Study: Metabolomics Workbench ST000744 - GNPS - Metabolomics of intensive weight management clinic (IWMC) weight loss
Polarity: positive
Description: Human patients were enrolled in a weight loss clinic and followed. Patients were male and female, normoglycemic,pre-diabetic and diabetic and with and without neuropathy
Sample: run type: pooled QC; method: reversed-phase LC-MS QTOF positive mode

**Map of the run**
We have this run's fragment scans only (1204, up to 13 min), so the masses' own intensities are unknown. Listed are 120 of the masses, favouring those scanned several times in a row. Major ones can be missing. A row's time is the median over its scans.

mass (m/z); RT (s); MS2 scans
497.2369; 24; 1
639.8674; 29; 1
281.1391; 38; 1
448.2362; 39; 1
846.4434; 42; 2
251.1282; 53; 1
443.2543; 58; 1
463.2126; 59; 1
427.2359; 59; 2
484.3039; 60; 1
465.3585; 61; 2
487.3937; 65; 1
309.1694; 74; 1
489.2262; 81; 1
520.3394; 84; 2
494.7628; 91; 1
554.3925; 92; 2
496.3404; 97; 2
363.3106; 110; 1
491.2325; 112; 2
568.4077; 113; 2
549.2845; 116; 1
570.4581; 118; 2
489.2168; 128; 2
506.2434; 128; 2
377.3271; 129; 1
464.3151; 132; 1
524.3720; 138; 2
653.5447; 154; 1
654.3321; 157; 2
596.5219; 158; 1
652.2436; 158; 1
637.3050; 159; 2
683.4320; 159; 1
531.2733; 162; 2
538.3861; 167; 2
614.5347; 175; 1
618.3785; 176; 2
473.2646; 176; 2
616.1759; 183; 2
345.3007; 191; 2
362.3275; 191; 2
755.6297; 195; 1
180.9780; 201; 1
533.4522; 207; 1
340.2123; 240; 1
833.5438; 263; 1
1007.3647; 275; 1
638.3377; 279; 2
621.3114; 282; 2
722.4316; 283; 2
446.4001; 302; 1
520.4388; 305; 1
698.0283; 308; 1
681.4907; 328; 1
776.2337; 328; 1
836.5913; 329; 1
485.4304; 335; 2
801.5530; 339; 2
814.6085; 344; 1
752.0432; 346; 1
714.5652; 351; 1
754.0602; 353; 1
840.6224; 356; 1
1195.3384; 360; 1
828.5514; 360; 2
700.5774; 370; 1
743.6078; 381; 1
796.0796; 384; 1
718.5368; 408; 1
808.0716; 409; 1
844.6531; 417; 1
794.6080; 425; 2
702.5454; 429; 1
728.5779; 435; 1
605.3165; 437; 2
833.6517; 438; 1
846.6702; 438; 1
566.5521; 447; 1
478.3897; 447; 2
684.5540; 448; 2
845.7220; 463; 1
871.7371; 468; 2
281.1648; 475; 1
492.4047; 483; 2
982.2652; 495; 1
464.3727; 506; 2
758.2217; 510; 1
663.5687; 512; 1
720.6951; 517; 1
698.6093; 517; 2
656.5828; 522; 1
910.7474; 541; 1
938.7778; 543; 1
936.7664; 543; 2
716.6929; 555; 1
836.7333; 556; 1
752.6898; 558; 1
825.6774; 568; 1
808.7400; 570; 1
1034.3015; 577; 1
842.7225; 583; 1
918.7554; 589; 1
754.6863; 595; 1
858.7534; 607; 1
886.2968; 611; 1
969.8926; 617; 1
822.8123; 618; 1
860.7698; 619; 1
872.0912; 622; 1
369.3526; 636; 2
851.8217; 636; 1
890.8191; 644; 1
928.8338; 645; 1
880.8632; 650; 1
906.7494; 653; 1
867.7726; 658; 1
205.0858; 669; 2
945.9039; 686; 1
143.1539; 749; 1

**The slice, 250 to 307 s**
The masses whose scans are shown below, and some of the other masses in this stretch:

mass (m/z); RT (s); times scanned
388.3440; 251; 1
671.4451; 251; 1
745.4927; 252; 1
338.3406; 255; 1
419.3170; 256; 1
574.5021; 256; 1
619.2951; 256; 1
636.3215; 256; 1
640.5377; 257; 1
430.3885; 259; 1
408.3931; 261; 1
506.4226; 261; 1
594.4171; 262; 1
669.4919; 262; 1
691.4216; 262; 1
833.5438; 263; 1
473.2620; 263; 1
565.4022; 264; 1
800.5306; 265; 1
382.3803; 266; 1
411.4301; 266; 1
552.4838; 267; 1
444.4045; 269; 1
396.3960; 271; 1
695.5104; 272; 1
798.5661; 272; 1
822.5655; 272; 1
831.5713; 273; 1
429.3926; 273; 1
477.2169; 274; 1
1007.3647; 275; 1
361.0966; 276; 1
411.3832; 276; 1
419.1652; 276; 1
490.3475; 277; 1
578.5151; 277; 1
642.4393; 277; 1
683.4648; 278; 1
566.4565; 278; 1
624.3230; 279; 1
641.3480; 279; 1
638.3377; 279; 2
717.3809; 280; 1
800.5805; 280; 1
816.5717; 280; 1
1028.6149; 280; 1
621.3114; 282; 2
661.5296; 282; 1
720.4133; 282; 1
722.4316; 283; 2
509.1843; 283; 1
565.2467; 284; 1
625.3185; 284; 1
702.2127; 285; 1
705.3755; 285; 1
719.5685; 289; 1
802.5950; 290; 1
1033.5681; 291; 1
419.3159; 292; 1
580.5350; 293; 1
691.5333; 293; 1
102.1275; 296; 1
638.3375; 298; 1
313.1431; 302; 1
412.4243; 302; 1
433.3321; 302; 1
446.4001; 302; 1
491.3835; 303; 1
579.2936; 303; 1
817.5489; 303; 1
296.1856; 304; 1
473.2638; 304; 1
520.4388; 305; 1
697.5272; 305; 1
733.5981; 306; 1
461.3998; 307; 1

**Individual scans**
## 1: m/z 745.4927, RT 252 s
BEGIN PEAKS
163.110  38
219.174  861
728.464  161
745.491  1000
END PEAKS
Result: Tentatively CC(C)(C)c1cc(Cn2c(=O)n(Cc3cc(C(C)(C)C)c(O)c(C(C)(C)C)c3)c(=O)n(Cc3cc(C(C)(C)C)c(O)c(C(C)(C)C)c3)c2=O)ccc1O (C44H61N3O6, [M+NH4]+). Confidence 0.67. Class: Benzene and substituted derivatives.
Peaks:
  745.491 C44H65N4O6+ (precursor)
  728.464 C44H62N3O6+
  219.174 C15H23O+
Ranked candidates for C44H61N3O6 [M+NH4]+:
  CC(C)(C)c1cc(Cn2c(=O)n(Cc3cc(C(C)(C)C)c(O)c(C(C)(C)C)c3)c(=O)n(Cc3cc(C(C)(C)C)c(O)c(C(C)(C)C)c3)c2=O)ccc1O: 0.67
  not listed: 0.33

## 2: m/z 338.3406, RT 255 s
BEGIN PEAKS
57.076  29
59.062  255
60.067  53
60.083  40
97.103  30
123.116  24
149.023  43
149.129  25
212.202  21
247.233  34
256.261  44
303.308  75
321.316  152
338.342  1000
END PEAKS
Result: Tentative composition C22H44NO+. A better scan would help confirm this.

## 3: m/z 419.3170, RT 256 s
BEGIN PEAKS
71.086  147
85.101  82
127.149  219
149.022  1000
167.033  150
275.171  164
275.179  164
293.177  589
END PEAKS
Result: Low-mass fragments fit 85.101 C6H13+, 71.086 C5H11+. No confident formula. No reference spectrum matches.

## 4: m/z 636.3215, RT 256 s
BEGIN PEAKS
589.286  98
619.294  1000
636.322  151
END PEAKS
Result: Neutral losses: NH3 to 619.294. Candidate ion formulas, none certain: C29H50NO14+, score 0.55. If right, neutral C29H46O14, [M+NH4]+. If C29H50NO14+: assigned ions: 619.294 C29H47O14+, 589.286 C28H45O13+. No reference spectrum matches.

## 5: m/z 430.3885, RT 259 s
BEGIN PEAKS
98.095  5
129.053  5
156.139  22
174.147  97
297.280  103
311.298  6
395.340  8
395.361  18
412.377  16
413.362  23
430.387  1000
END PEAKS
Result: Neutral losses: NH3 to 413.362, H2O to 412.377. Low-mass fragments fit 156.139 C9H18NO+. No confident formula. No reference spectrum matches.

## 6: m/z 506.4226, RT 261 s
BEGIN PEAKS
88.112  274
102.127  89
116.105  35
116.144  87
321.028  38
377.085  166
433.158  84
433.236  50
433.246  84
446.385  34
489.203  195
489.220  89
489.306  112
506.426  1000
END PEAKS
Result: Low-mass fragments fit 102.127 C6H16N+, 88.112 C5H14N+. No confident formula. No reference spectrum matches.

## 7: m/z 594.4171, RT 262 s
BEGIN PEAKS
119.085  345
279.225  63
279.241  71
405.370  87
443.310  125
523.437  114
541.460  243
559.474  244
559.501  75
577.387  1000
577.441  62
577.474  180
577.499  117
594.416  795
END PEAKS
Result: Neutral losses: NH3 to 577.387. Low-mass fragments fit 119.085 C9H11+. No confident formula. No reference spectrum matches.

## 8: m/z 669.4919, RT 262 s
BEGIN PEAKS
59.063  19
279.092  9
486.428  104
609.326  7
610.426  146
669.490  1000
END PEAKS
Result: Tentative composition C35H71N2NaO6P+. A better scan would help confirm this.

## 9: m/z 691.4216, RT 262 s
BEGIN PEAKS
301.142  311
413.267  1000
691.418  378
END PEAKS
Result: Tentative composition C40H60NaO8+. Confidence 0.65.

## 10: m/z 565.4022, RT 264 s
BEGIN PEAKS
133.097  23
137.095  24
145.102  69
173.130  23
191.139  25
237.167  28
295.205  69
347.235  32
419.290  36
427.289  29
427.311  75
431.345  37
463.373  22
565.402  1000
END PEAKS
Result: Low-mass fragments fit 133.097 C5H13N2O2+. No confident formula. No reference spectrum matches.

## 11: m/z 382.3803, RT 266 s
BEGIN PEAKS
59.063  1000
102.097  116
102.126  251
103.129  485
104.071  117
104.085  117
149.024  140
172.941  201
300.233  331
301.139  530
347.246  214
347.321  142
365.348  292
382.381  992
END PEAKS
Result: Low-mass fragments fit 104.071 C4H10NO2+. No confident formula. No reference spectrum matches.

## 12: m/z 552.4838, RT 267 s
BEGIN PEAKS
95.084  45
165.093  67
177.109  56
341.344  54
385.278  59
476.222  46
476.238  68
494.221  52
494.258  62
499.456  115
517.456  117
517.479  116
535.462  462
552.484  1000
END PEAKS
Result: Tentative composition C30H66NO7+.

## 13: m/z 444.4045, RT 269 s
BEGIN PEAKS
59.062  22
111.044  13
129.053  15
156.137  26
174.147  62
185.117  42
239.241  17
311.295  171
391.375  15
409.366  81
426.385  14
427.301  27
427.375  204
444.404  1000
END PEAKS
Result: Tentative composition C26H54NO4+. Confidence 0.77. Class: Fatty Acyls.
Peaks:
  444.404 C26H54NO4+ (precursor)
  427.375 C26H51O4+
  409.366 C26H49O3+
  311.295 C20H39O2+
  185.117 C10H17O3+
  174.147 C9H20NO2+
  156.137 C9H18NO+
  111.044 C6H7O2+

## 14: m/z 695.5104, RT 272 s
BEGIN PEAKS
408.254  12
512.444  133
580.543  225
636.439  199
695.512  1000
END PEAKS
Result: [M+Na]+ of SM 32:2;O2, C37H73N2O6P. Confidence 0.96.

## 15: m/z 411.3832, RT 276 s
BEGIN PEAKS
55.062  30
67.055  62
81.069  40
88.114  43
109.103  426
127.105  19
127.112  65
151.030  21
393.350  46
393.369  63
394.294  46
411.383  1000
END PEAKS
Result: Ion formula C26H51O3+; adduct and structure open. A better scan would help confirm this.

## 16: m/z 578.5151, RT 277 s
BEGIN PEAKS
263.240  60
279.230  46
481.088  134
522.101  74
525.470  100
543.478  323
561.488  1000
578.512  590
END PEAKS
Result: Ion C36H68NO4+, likely [M+NH4]+ of C36H64O4; structure open. Confidence 0.84. Class: Fatty Acyls.
Peaks:
  578.512 C36H68NO4+ (precursor)
  561.488 C36H65O4+
  543.478 C36H63O3+
  279.230 C18H31O2+

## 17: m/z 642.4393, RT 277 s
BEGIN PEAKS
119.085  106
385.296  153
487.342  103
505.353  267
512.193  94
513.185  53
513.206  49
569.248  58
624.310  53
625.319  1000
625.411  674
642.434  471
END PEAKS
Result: Neutral losses: NH3 to 625.411. Low-mass fragments fit 119.085 C9H11+. No confident formula. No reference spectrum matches.

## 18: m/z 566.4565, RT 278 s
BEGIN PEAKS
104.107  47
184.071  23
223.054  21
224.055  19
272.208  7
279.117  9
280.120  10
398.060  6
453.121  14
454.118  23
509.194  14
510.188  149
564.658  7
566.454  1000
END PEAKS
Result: Tentative composition C30H65NO6P+.

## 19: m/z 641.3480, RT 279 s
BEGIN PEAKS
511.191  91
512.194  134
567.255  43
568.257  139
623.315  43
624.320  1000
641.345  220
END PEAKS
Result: Neutral losses: NH3 to 624.320. Candidate ion formulas, none certain: C28H53N2O14+, score 0.27. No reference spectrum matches.

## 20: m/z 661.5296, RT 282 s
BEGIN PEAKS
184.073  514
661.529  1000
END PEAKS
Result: Ion C36H74N2O6P+, likely [M+H]+ of C36H73N2O6P; structure open. Confidence 0.99. Class: Sphingolipids.
Peaks:
  661.529 C36H74N2O6P+ (precursor)
  184.073 C5H15NO4P+

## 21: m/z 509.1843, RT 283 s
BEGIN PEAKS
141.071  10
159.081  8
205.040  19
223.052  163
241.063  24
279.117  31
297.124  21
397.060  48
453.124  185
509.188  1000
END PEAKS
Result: Likely metal adduct ion. Confidence 0.66.

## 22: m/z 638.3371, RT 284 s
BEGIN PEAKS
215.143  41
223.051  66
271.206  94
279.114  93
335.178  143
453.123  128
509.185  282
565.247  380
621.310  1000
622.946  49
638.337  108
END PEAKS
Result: Tentative composition C33H54NO7P2+. Confidence 0.59.
Peaks:
  638.337 C33H54NO7P2+ (precursor)
  621.310 C33H51O7P2+
  565.247 C29H43O7P2+
  509.185 C25H35O7P2+
  453.123 C21H27O7P2+
  279.114 C15H20O3P+
  271.206 C19H27O+
  223.051 C11H12O3P+
  215.143 C15H19O+
Ranked candidates for C33H50O7P2 [M+NH4]+:
  CC(C)(C)c1ccc(OP2OCC3(CO2)COP(=O)(Oc2ccc(C(C)(C)C)cc2C(C)(C)C)OC3)c(C(C)(C)C)c1: 0.39
  not listed: 0.61

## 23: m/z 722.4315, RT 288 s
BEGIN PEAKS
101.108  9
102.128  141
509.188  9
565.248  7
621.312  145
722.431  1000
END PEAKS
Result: Low-mass fragments fit 102.128 C6H16N+, 101.108 C5H13N2+. No confident formula. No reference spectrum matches.

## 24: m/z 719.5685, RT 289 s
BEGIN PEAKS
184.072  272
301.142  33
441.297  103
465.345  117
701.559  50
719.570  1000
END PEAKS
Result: Ion C39H80N2O7P+, likely [M+H]+ of C39H79N2O7P; structure open. A better scan would help confirm this. Confidence 0.81.
Peaks:
  719.570 C39H80N2O7P+ (precursor)
  701.559 C39H78N2O6P+
  465.345 C23H50N2O5P+
  441.297 C21H46O7P+
  301.142 C18H21O4+
  184.072 C5H15NO4P+

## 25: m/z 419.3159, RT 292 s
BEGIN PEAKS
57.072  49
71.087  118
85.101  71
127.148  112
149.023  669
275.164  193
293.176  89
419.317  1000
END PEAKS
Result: Likely Diisononyl phthalate, CC(C)CCCCCCOC(=O)c1ccccc1C(=O)OCCCCCCC(C)C or a close isomer (C26H42O4, [M+H]+). Confidence 0.76. Class: Benzene and substituted derivatives.
Peaks:
  419.317 C26H43O4+ (precursor)
  275.164 C17H23O3+
  149.023 C8H5O3+
  127.148 C9H19+
  85.101 C6H13+

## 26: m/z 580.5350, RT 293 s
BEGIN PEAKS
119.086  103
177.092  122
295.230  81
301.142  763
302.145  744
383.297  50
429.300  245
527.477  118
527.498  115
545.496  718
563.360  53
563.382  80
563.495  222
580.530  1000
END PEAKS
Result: Neutral losses: H2O + NH3 to 545.496. Low-mass fragments fit 119.086 C9H11+. No confident formula. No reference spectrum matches.

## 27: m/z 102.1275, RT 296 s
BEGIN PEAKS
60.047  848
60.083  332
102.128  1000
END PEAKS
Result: Tentative composition C6H16N+.

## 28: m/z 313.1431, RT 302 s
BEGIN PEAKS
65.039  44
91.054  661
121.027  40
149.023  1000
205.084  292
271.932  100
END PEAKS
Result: Likely Benzyl butyl phthalate, CCCCOC(=O)c1ccccc1C(=O)OCc1ccccc1 or a close isomer (C19H20O4, [M+H]+). Confidence 0.81. Class: Benzene and substituted derivatives.
Peaks:
  149.023 C8H5O3+
  91.054 C7H7+
  65.039 C5H5+
Ranked candidates for C19H20O4 [M+H]+:
  Benzyl butyl phthalate, CCCCOC(=O)c1ccccc1C(=O)OCc1ccccc1: 0.45
  not listed: 0.55

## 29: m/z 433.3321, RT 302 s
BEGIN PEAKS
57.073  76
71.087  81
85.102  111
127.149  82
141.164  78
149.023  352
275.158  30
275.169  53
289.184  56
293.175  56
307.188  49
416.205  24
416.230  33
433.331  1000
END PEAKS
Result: Ion C27H45O4+, likely [M+H]+ of C27H44O4; structure open. A better scan would help confirm this. Confidence 0.92.
Peaks:
  433.331 C27H45O4+ (precursor)
  293.175 C17H25O4+
  149.023 C8H5O3+
  141.164 C10H21+
  127.149 C9H19+
Ranked candidates for C27H44O4 [M+H]+:
  2-O-decyl 1-O-nonyl benzene-1,2-dicarboxylate, CCCCCCCCCCOC(=O)c1ccccc1C(=O)OCCCCCCCCC: 0.13
  not listed: 0.87

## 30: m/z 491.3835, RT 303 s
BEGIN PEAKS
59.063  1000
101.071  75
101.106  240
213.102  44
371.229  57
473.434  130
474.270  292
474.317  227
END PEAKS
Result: Low-mass fragments fit 101.106 C5H13N2+, 101.071 C4H9N2O+. No confident formula. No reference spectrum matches.

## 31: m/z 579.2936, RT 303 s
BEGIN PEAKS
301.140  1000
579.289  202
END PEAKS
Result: Ion formula C32H44NaO8+; adduct and structure open. A better scan would help confirm this. Confidence 0.95.
Peaks:
  579.289 C32H44NaO8+ (precursor)
  301.140 C16H22NaO4+

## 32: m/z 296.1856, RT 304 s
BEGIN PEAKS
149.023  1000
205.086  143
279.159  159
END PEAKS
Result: Likely Dibutyl phthalate, CCCCOC(=O)c1ccccc1C(=O)OCCCC or a close isomer (C16H22O4, [M+NH4]+). Confidence 0.90. Class: Benzene and substituted derivatives.
Peaks:
  279.159 C16H23O4+
  149.023 C8H5O3+
Ranked candidates for C16H22O4 [M+NH4]+:
  Dibutyl phthalate, CCCCOC(=O)c1ccccc1C(=O)OCCCC: 0.45
  Diisobutyl phthalate, CC(C)COC(=O)c1ccccc1C(=O)OCC(C)C: 0.03
  not listed: 0.52

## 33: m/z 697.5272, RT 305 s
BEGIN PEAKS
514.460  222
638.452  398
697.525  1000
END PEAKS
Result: [M+Na]+ of SM 32:1;O2, C37H75N2O6P. Confidence 0.96.
Peaks:
  697.525 C37H75N2NaO6P+ (precursor)
  638.452 C34H66NNaO6P+

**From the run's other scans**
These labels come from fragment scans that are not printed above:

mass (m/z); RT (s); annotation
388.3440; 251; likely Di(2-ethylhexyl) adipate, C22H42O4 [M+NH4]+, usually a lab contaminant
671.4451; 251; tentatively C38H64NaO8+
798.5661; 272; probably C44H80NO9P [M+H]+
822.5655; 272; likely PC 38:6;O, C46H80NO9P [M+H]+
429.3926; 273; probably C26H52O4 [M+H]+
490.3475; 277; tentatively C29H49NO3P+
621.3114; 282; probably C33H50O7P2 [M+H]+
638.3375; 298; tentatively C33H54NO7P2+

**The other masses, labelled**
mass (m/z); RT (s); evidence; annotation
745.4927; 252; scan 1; tentatively CC(C)(C)c1cc(Cn2c(=O)n(Cc3cc(C(C)(C)C)c(O)c(C(C)(C)C)c3)c(=O)n(Cc3cc(C(C)(C)C)c(O)c(C(C)(C)C)c3)c2=O)ccc1O, C44H61N3O6 [M+NH4]+, usually a lab contaminant
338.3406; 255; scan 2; tentatively C22H44NO+
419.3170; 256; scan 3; unlabelled
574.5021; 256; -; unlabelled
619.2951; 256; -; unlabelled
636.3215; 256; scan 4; unlabelled
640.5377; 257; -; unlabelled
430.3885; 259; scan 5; unlabelled
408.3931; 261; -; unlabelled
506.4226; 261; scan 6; unlabelled
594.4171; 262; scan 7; unlabelled
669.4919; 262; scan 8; tentatively C35H71N2NaO6P+
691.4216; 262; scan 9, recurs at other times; tentatively C40H60NaO8+ (perhaps background, or a peak's tail)
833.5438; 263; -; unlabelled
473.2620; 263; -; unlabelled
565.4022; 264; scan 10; unlabelled
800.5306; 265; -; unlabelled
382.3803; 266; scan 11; unlabelled
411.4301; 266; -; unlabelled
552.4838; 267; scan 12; tentatively C30H66NO7+
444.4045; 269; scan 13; tentatively C26H54NO4+
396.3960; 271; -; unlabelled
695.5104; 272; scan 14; SM 32:2;O2, C37H73N2O6P [M+Na]+
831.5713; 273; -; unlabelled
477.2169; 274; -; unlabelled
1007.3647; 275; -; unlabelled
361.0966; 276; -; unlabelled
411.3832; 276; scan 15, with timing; probably [M+H-H2O]+ of the molecule that gives 429.3926 (C26H52O4)
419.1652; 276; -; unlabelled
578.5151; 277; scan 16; probably C36H64O4 [M+NH4]+
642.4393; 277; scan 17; unlabelled
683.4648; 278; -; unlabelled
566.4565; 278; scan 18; tentatively C30H65NO6P+
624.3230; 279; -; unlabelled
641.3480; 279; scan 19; unlabelled
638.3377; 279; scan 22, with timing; probably [M+NH4]+ of the molecule that gives 621.3114 (C33H50O7P2)
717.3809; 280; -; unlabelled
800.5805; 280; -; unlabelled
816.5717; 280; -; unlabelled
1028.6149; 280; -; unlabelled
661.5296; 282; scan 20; probably C36H73N2O6P [M+H]+
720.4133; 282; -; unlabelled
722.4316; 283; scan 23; unlabelled
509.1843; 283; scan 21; probably a metal adduct ion
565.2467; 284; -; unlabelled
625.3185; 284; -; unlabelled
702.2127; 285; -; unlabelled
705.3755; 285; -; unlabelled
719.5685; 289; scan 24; probably C39H79N2O7P [M+H]+
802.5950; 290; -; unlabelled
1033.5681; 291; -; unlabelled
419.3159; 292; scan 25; likely Diisononyl phthalate or an isomer, C26H42O4 [M+H]+, usually a lab contaminant
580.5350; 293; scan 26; unlabelled
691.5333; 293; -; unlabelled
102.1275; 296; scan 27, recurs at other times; tentatively C6H16N+ (perhaps background, or a peak's tail)
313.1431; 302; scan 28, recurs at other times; likely Benzyl butyl phthalate or an isomer, C19H20O4 [M+H]+, usually a lab contaminant (perhaps background, or a peak's tail)
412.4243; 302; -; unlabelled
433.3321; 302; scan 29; probably C27H44O4 [M+H]+
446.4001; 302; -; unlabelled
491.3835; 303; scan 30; unlabelled
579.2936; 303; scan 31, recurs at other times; probably C32H44NaO8+ (perhaps background, or a peak's tail)
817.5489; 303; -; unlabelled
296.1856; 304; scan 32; likely Dibutyl phthalate or an isomer, C16H22O4 [M+NH4]+, usually a lab contaminant
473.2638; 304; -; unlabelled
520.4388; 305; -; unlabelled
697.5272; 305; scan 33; SM 32:1;O2, C37H75N2O6P [M+Na]+
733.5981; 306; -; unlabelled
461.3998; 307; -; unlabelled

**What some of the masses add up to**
- At 273 s, 2 masses probably come from one molecule, C26H52O4: 429.3926 [M+H]+ and 411.3832 [M+H-H2O]+.
- At 282 s, 2 masses probably come from one molecule, C33H50O7P2: 621.3114 [M+H]+ and 638.3377 [M+NH4]+.